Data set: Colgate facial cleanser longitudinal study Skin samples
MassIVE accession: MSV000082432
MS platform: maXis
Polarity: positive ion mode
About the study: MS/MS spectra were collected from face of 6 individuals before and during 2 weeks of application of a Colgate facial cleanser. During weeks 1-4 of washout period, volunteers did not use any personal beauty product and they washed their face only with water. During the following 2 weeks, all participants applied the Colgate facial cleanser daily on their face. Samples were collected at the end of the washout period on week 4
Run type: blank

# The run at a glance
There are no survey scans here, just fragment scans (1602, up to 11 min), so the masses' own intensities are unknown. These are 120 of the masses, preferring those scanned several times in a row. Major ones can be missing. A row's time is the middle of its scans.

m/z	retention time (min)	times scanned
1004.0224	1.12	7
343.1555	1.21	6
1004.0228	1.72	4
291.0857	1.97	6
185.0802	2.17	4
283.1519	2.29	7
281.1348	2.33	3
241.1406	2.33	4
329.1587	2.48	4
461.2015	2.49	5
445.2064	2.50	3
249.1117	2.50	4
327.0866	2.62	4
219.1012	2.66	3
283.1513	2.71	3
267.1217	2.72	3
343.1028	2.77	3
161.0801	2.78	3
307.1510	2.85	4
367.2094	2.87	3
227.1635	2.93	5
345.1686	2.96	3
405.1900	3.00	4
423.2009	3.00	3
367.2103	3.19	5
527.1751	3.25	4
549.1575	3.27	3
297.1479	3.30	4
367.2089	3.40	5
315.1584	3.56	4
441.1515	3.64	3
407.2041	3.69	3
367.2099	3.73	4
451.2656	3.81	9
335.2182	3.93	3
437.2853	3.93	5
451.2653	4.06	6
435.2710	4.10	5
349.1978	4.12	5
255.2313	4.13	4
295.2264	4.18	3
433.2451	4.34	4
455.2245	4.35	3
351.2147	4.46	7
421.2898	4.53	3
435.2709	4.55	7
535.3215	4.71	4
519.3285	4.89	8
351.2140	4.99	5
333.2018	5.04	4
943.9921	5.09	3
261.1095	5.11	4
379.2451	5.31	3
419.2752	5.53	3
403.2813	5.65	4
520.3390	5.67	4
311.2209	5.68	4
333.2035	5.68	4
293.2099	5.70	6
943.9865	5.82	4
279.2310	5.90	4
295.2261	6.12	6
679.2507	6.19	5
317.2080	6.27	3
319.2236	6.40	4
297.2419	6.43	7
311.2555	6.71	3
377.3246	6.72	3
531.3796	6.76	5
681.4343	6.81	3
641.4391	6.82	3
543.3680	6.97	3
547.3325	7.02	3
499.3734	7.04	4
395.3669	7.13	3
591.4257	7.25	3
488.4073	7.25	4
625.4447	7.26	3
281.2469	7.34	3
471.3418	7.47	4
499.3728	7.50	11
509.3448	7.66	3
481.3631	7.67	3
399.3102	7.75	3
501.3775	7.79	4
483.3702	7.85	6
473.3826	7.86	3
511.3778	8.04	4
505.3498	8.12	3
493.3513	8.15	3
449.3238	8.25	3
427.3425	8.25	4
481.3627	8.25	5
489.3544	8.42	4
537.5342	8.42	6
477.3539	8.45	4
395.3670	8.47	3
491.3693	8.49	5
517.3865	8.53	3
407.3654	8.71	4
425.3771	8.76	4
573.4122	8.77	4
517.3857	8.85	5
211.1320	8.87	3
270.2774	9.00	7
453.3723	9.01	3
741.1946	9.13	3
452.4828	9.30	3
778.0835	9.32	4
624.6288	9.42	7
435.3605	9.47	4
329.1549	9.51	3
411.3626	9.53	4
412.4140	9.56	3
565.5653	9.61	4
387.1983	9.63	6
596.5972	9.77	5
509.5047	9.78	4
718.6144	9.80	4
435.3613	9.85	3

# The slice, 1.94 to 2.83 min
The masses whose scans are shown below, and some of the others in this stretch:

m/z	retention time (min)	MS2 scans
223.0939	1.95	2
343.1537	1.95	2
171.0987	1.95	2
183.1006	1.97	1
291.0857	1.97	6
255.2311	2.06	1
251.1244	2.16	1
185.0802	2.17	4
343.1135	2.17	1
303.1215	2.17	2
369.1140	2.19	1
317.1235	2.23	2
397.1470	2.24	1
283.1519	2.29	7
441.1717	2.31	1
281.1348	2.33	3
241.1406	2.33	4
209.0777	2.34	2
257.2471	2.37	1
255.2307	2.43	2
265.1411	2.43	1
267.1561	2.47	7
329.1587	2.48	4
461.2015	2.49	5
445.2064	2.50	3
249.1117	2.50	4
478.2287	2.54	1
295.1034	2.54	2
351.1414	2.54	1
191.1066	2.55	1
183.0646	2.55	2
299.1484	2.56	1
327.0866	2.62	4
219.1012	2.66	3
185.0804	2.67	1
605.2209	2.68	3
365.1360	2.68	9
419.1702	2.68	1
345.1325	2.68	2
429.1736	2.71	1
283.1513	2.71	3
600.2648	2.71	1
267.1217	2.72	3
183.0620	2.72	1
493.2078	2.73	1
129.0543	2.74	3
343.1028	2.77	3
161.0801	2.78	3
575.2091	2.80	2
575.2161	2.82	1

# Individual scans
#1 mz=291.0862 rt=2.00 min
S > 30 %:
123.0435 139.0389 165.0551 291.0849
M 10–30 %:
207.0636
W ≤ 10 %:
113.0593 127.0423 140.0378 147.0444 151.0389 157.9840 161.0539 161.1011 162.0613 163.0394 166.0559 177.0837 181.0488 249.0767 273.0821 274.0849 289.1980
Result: Level 2: epicatechin | C15H14O6 | [M+H]+ | Oc1cc(O)c2c(c1)OC(c1ccc(O)c(O)c1)C(O)C2 The spectrum does not separate it from 3`,4,4`,5,7-Pentahydroxyflavan (Oc1cc(O)c2c(c1)OC(c1ccc(O)c(O)c1)CC2O).
Assigned peaks:
- m/z 123.0435 C7H7O2+ loss of C8H8O4
- m/z 139.0389 C7H7O3+ loss of C8H8O3
- m/z 147.0444 C9H7O2+ loss of C6H8O4
- m/z 151.0389 C8H7O3+ loss of C7H8O3
- m/z 163.0394 C9H7O3+ loss of C6H8O3
- m/z 165.0551 C9H9O3+ loss of C6H6O3
- m/z 181.0488 C9H9O4+ loss of C6H6O2
- m/z 207.0636 C11H11O4+ loss of C4H4O2
- m/z 249.0767 C13H13O5+ loss of C2H2O
- m/z 291.0849 C15H15O6+ precursor

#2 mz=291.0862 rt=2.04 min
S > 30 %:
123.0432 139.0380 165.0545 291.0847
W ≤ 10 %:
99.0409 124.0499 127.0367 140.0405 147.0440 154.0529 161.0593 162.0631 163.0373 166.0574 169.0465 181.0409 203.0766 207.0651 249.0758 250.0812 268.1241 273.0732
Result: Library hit: epicatechin; C15H14O6; [M+H]+; Oc1cc(O)c2c(c1)OC(c1ccc(O)c(O)c1)C(O)C2. Ambiguous: 3`,4,4`,5,7-Pentahydroxyflavan (Oc1cc(O)c2c(c1)OC(c1ccc(O)c(O)c1)CC2O) fits too.
Assigned peaks:
- m/z 123.0432 C7H7O2+ loss of C8H8O4
- m/z 139.0380 C7H7O3+ loss of C8H8O3
- m/z 147.0440 C9H7O2+ loss of C6H8O4
- m/z 161.0593 C10H9O2+ loss of C5H6O4
- m/z 165.0545 C9H9O3+ loss of C6H6O3
- m/z 207.0651 C11H11O4+ loss of C4H4O2
- m/z 249.0758 C13H13O5+ loss of C2H2O
- m/z 273.0732 C15H13O5+ loss of H2O
- m/z 291.0847 C15H15O6+ precursor

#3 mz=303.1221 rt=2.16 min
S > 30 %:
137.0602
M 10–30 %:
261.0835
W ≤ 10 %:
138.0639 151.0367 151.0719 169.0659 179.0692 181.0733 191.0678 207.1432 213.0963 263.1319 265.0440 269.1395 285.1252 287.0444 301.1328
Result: Ion C17H19O5+, likely [M+H]+ of C17H18O5; structure open. Confidence 0.92.
Ranked candidates for C17H18O5 [M+H]+:
- 0.33 COc1cc(CC(=O)c2ccc(OC)c(OC)c2)ccc1O
- 0.03 COc1ccc(CCC(=O)c2c(O)cc(C)cc2O)cc1O
- 0.64 none of these
Assigned peaks:
- m/z 137.0602 C8H9O2+ loss of C9H10O3
- m/z 169.0659 C12H9O+ loss of C5H10O4
- m/z 179.0692 C10H11O3+ loss of C7H8O2

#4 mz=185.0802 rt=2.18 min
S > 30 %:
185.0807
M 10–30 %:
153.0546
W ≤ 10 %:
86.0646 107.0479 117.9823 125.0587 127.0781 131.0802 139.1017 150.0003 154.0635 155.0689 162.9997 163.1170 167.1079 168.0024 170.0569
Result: Ion formula C9H13O4+; adduct and structure open. Possibly formed in the source. Confidence 0.98.
Assigned peaks:
- m/z 107.0479 C7H7O+ loss of C2H6O3
- m/z 125.0587 C7H9O2+ loss of C2H4O2
- m/z 153.0546 C8H9O3+ loss of CH4O
- m/z 185.0807 C9H13O4+ precursor

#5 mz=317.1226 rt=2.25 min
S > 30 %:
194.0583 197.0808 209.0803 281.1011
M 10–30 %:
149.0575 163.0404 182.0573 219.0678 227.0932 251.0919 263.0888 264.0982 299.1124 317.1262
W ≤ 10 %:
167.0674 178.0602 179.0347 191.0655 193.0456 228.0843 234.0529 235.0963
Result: Ion formula C14H21O8+; adduct and structure open. Possibly formed in the source. Confidence 0.98.
Assigned peaks:
- m/z 197.0808 C10H13O4+ loss of C4H8O4
- m/z 209.0803 C11H13O4+ loss of C3H8O4
- m/z 235.0963 C13H15O4+
- m/z 251.0919 C13H15O5+
- m/z 263.0888 C14H15O5+ loss of 3 H2O
- m/z 281.1011 C14H17O6+ loss of 2 H2O
- m/z 299.1124 C14H19O7+ loss of H2O
- m/z 317.1262 C14H21O8+ precursor

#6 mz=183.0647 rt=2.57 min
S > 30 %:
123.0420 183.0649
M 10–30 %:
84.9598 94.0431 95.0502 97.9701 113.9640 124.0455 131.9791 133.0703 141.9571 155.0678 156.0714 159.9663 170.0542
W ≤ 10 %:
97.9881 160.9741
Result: Ion C9H11O4+, likely [M+H]+ of C9H10O4; structure open. Much of the strong signal is not assigned to this ion.

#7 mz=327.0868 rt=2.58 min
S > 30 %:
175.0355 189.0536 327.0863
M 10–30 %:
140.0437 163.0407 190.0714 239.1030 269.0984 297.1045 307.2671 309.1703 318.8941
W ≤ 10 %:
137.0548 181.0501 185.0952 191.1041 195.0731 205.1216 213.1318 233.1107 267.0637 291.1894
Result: Best ion formula, uncertain: C18H15O6+. This scan alone may not settle the call. Much of the strong signal is not assigned to this ion.

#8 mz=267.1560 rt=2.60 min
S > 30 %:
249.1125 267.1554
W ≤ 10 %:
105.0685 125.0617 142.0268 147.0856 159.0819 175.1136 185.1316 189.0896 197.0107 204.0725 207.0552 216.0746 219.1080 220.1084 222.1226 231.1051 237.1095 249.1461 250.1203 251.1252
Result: Ion formula C13H24NaO4+; adduct and structure open.

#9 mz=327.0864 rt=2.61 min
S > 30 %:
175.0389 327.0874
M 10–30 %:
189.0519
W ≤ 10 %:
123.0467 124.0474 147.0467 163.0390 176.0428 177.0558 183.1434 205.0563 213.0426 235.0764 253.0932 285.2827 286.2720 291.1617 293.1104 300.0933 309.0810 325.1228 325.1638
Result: Ion formula C18H15O6+; adduct and structure open.

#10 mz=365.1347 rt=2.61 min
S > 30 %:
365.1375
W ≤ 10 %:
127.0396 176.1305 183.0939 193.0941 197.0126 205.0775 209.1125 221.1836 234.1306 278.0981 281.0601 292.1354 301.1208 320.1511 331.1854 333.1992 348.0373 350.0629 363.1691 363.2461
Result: Best ion formula, uncertain: C20H22NaO5+. Another ion of the same compound would help confirm this.

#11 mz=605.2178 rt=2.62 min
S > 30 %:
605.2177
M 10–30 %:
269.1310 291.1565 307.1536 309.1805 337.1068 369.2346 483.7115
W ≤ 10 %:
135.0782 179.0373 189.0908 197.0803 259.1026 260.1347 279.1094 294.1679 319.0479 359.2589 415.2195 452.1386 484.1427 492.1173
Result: Tentatively Lyoniresinol 9'-glucoside, COc1cc(C2c3c(cc(OC)c(O)c3OC)CC(CO)C2COC2OC(CO)C(O)C(O)C2O)cc(OC)c1O or a related isomer (C28H38O13, [M+Na]+). This scan alone may not settle the call. Confidence 0.52.
Assigned peaks:
- m/z 135.0782 C7H12NaO+
- m/z 189.0908 C12H13O2+
- m/z 197.0803 C10H13O4+
- m/z 259.1026 C8H19O9+
- m/z 309.1805 C19H26NaO2+
- m/z 319.0479 C8H15O13+
- m/z 337.1068 C18H18NaO5+
- m/z 359.2589 C23H35O3+
- m/z 605.2177 C28H38NaO13+ precursor

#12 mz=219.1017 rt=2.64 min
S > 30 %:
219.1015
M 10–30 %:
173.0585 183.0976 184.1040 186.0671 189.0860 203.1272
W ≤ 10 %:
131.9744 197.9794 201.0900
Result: Ion formula C13H15O3+; adduct and structure open. This scan alone may not settle the call.

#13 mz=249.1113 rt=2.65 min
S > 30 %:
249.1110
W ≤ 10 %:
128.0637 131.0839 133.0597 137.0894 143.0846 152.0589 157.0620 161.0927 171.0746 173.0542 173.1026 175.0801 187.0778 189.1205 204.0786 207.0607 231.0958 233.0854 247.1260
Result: Best ion formula, uncertain: C14H17O4+. Possibly formed in the source.

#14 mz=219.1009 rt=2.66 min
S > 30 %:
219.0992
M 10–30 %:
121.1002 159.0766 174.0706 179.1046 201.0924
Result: Ion formula C13H15O3+; adduct and structure open. This scan alone may not settle the call.

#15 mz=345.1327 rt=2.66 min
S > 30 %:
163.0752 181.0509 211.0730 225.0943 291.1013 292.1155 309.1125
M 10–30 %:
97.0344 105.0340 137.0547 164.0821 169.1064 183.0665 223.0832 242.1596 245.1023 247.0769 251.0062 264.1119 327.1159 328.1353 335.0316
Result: Ion C19H21O6+, likely [M+H]+ of C19H20O6; structure open. Much of the strong signal is not assigned to this ion.

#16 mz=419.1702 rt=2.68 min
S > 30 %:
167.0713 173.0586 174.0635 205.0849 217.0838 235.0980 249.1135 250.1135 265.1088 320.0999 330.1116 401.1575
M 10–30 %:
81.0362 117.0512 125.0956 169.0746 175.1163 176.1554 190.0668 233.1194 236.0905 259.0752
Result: Tentatively syringaresinol, COc1cc(C2OCC3C(c4cc(OC)c(O)c(OC)c4)OCC23)cc(OC)c1O (C22H26O8, [M+H]+). Confidence 0.61.
Ranked candidates for C22H26O8 [M+H]+:
- 0.61 syringaresinol, COc1cc(C2OCC3C(c4cc(OC)c(O)c(OC)c4)OCC23)cc(OC)c1O
- 0.39 none of these
Assigned peaks:
- m/z 125.0956 C8H13O+
- m/z 167.0713 C9H11O3+
- m/z 173.0586 C11H9O2+
- m/z 205.0849 C12H13O3+
- m/z 217.0838 C13H13O3+
- m/z 235.0980 C13H15O4+ loss of C9H12O4
- m/z 249.1135 C14H17O4+ loss of C8H10O4
- m/z 265.1088 C14H17O5+ loss of C8H10O3
- m/z 401.1575 C22H25O7+ loss of H2O

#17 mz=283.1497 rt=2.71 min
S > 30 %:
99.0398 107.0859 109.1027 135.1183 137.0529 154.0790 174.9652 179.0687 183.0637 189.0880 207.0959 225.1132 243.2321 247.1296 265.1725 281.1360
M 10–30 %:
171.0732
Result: Neutral losses: 2 H2O to 247.1296. Fragments with one fitting formula: 107.0859 C8H11+.

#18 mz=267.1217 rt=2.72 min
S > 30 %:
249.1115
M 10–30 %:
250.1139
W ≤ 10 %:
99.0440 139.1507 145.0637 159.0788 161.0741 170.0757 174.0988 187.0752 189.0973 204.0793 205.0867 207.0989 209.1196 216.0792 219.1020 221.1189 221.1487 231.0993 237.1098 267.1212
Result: Level 3: related to the [M+H]+ ion of Citrinin, CC1=c2c(C)c(O)c(C(=O)O)c(O)c2=COC1C, with +CH4 (+16.0313 Da). That gives C14H18O5 ([M+H]+). The link is tentative.
Assigned peaks:
- m/z 159.0788 C11H11O+ loss of C3H8O4
- m/z 187.0752 C12H11O2+
- m/z 205.0867 C12H13O3+ loss of C2H6O2
- m/z 219.1020 C13H15O3+ loss of CH4O2
- m/z 231.0993 C14H15O3+ loss of 2 H2O
- m/z 249.1115 C14H17O4+ loss of H2O
- m/z 267.1212 C14H19O5+ precursor

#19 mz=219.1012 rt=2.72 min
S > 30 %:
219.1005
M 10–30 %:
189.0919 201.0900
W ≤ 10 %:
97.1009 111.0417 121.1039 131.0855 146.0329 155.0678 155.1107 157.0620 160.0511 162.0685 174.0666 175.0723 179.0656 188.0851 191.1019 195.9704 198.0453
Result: Ion formula C13H15O3+; adduct and structure open. Confidence 0.98.
Assigned peaks:
- m/z 131.0855 C10H11+ loss of C3H4O3
- m/z 189.0919 C12H13O2+ loss of CH2O
- m/z 201.0900 C13H13O2+ loss of H2O
- m/z 219.1005 C13H15O3+ precursor

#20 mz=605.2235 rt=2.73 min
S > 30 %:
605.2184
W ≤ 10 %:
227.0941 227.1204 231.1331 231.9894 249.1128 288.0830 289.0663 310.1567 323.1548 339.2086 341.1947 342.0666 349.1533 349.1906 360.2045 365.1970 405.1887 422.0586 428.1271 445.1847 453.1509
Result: Tentatively Lyoniresinol 9'-glucoside, COc1cc(C2c3c(cc(OC)c(O)c3OC)CC(CO)C2COC2OC(CO)C(O)C(O)C2O)cc(OC)c1O or a related isomer (C28H38O13, [M+Na]+). This scan alone may not settle the call. Confidence 0.51.
Assigned peaks:
- m/z 249.1128 C14H17O4+
- m/z 365.1970 C20H29O6+
- m/z 605.2184 C28H38NaO13+ precursor

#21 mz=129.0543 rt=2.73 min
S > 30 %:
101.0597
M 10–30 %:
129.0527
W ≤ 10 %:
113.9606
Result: Best ion formula, uncertain: C6H9O3+. This scan alone may not settle the call. Confidence 0.84.
Ranked candidates for C6H8O3 [M+H]+:
- 0.11 Furaneol, CC1=C(O)C(=O)C(C)O1
- 0.03 3-ethenyl-1,4-dioxan-2-one, C=CC1OCCOC1=O
- 0.03 5-hydroxy-3,4-dimethyl-3H-furan-2-one, CC1=C(O)OC(=O)C1C
- 0.83 none of these
Assigned peaks:
- m/z 101.0597 C5H9O2+ loss of CO

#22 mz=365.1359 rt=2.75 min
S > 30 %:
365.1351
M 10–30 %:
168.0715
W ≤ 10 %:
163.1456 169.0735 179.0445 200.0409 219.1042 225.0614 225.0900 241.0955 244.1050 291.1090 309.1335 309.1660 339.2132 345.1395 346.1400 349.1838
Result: Best ion formula, uncertain: C20H22NaO5+. Another ion of the same compound would help confirm this.

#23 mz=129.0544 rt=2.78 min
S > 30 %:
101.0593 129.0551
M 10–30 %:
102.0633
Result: Best ion formula, uncertain: C6H9O3+. Confidence 0.67.
Ranked candidates for C6H8O3 [M+H]+:
- 0.07 4-methoxy-2-methyl-2H-furan-5-one, COC1=CC(C)OC1=O
- 0.05 5,6-dimethyl-1,4-dioxin-2-one, CC1=C(C)OC(=O)CO1
- 0.88 none of these
Assigned peaks:
- m/z 101.0593 C5H9O2+ loss of CO
- m/z 129.0551 C6H9O3+ precursor

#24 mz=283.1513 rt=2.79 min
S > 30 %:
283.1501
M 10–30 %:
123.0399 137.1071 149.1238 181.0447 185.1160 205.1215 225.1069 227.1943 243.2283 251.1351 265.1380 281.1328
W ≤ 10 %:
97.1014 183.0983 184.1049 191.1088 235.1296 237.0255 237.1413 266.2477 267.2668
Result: Fragments with one fitting formula: 137.1071 C8H13N2+, 97.1014 C7H13+.

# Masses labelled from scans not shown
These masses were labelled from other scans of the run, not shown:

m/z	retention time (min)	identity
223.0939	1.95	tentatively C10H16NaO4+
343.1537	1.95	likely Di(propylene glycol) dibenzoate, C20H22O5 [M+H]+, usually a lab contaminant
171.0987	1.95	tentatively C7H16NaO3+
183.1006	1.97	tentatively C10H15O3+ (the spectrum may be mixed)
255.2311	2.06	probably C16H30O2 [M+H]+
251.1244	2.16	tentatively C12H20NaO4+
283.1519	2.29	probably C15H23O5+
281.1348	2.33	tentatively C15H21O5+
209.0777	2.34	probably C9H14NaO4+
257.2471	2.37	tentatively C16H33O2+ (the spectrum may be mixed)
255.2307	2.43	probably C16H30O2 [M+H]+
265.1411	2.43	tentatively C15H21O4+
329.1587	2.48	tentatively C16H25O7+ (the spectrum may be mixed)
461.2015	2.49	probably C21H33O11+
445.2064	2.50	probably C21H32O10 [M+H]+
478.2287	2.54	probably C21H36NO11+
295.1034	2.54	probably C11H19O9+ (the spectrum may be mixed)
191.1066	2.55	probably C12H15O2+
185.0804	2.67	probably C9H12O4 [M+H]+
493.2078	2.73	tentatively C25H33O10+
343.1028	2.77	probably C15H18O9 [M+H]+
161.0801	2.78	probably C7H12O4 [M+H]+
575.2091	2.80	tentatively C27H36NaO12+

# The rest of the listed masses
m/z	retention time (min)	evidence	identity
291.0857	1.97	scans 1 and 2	putatively epicatechin or an isomer, C15H14O6 [M+H]+
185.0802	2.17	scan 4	C9H13O4+
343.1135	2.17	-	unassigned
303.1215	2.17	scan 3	probably C17H18O5 [M+H]+
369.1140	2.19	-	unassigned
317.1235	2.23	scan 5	C14H21O8+
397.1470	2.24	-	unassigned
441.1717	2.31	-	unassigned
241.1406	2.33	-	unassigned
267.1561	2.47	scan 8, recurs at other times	probably C13H24NaO4+ (perhaps background, or a peak's tail)
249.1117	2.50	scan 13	tentatively C14H17O4+
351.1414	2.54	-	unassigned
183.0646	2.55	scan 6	probably C9H10O4 [M+H]+ (the spectrum may be mixed)
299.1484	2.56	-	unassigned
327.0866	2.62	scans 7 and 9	tentatively C18H15O6+ (the spectrum may be mixed)
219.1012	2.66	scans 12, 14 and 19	probably C13H15O3+
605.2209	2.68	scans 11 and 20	tentatively Lyoniresinol 9'-glucoside or an isomer, C28H38O13 [M+Na]+
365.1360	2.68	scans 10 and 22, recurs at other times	tentatively C20H22NaO5+ (perhaps background, or a peak's tail)
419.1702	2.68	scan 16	tentatively syringaresinol, C22H26O8 [M+H]+
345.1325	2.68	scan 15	probably C19H20O6 [M+H]+ (the spectrum may be mixed)
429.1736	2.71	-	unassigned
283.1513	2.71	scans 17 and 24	unassigned
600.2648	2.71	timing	probably [M+NH4]+ of the molecule that gives 605.2209 (tentatively Lyoniresinol 9'-glucoside or an isomer)
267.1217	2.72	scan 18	probably C14H18O5 [M+H]+
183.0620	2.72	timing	probably [M+Na]+ of the molecule that gives 161.0801 (C7H12O4)
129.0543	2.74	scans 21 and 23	tentatively C6H9O3+
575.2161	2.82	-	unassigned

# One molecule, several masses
- At 2.68 min, 2 masses probably come from one molecule, tentatively Lyoniresinol 9'-glucoside or an isomer (C28H38O13): 605.2209 [M+Na]+ and 600.2648 [M+NH4]+.
- At 2.78 min, 2 masses probably come from one molecule, C7H12O4: 161.0801 [M+H]+ and 183.0620 [M+Na]+.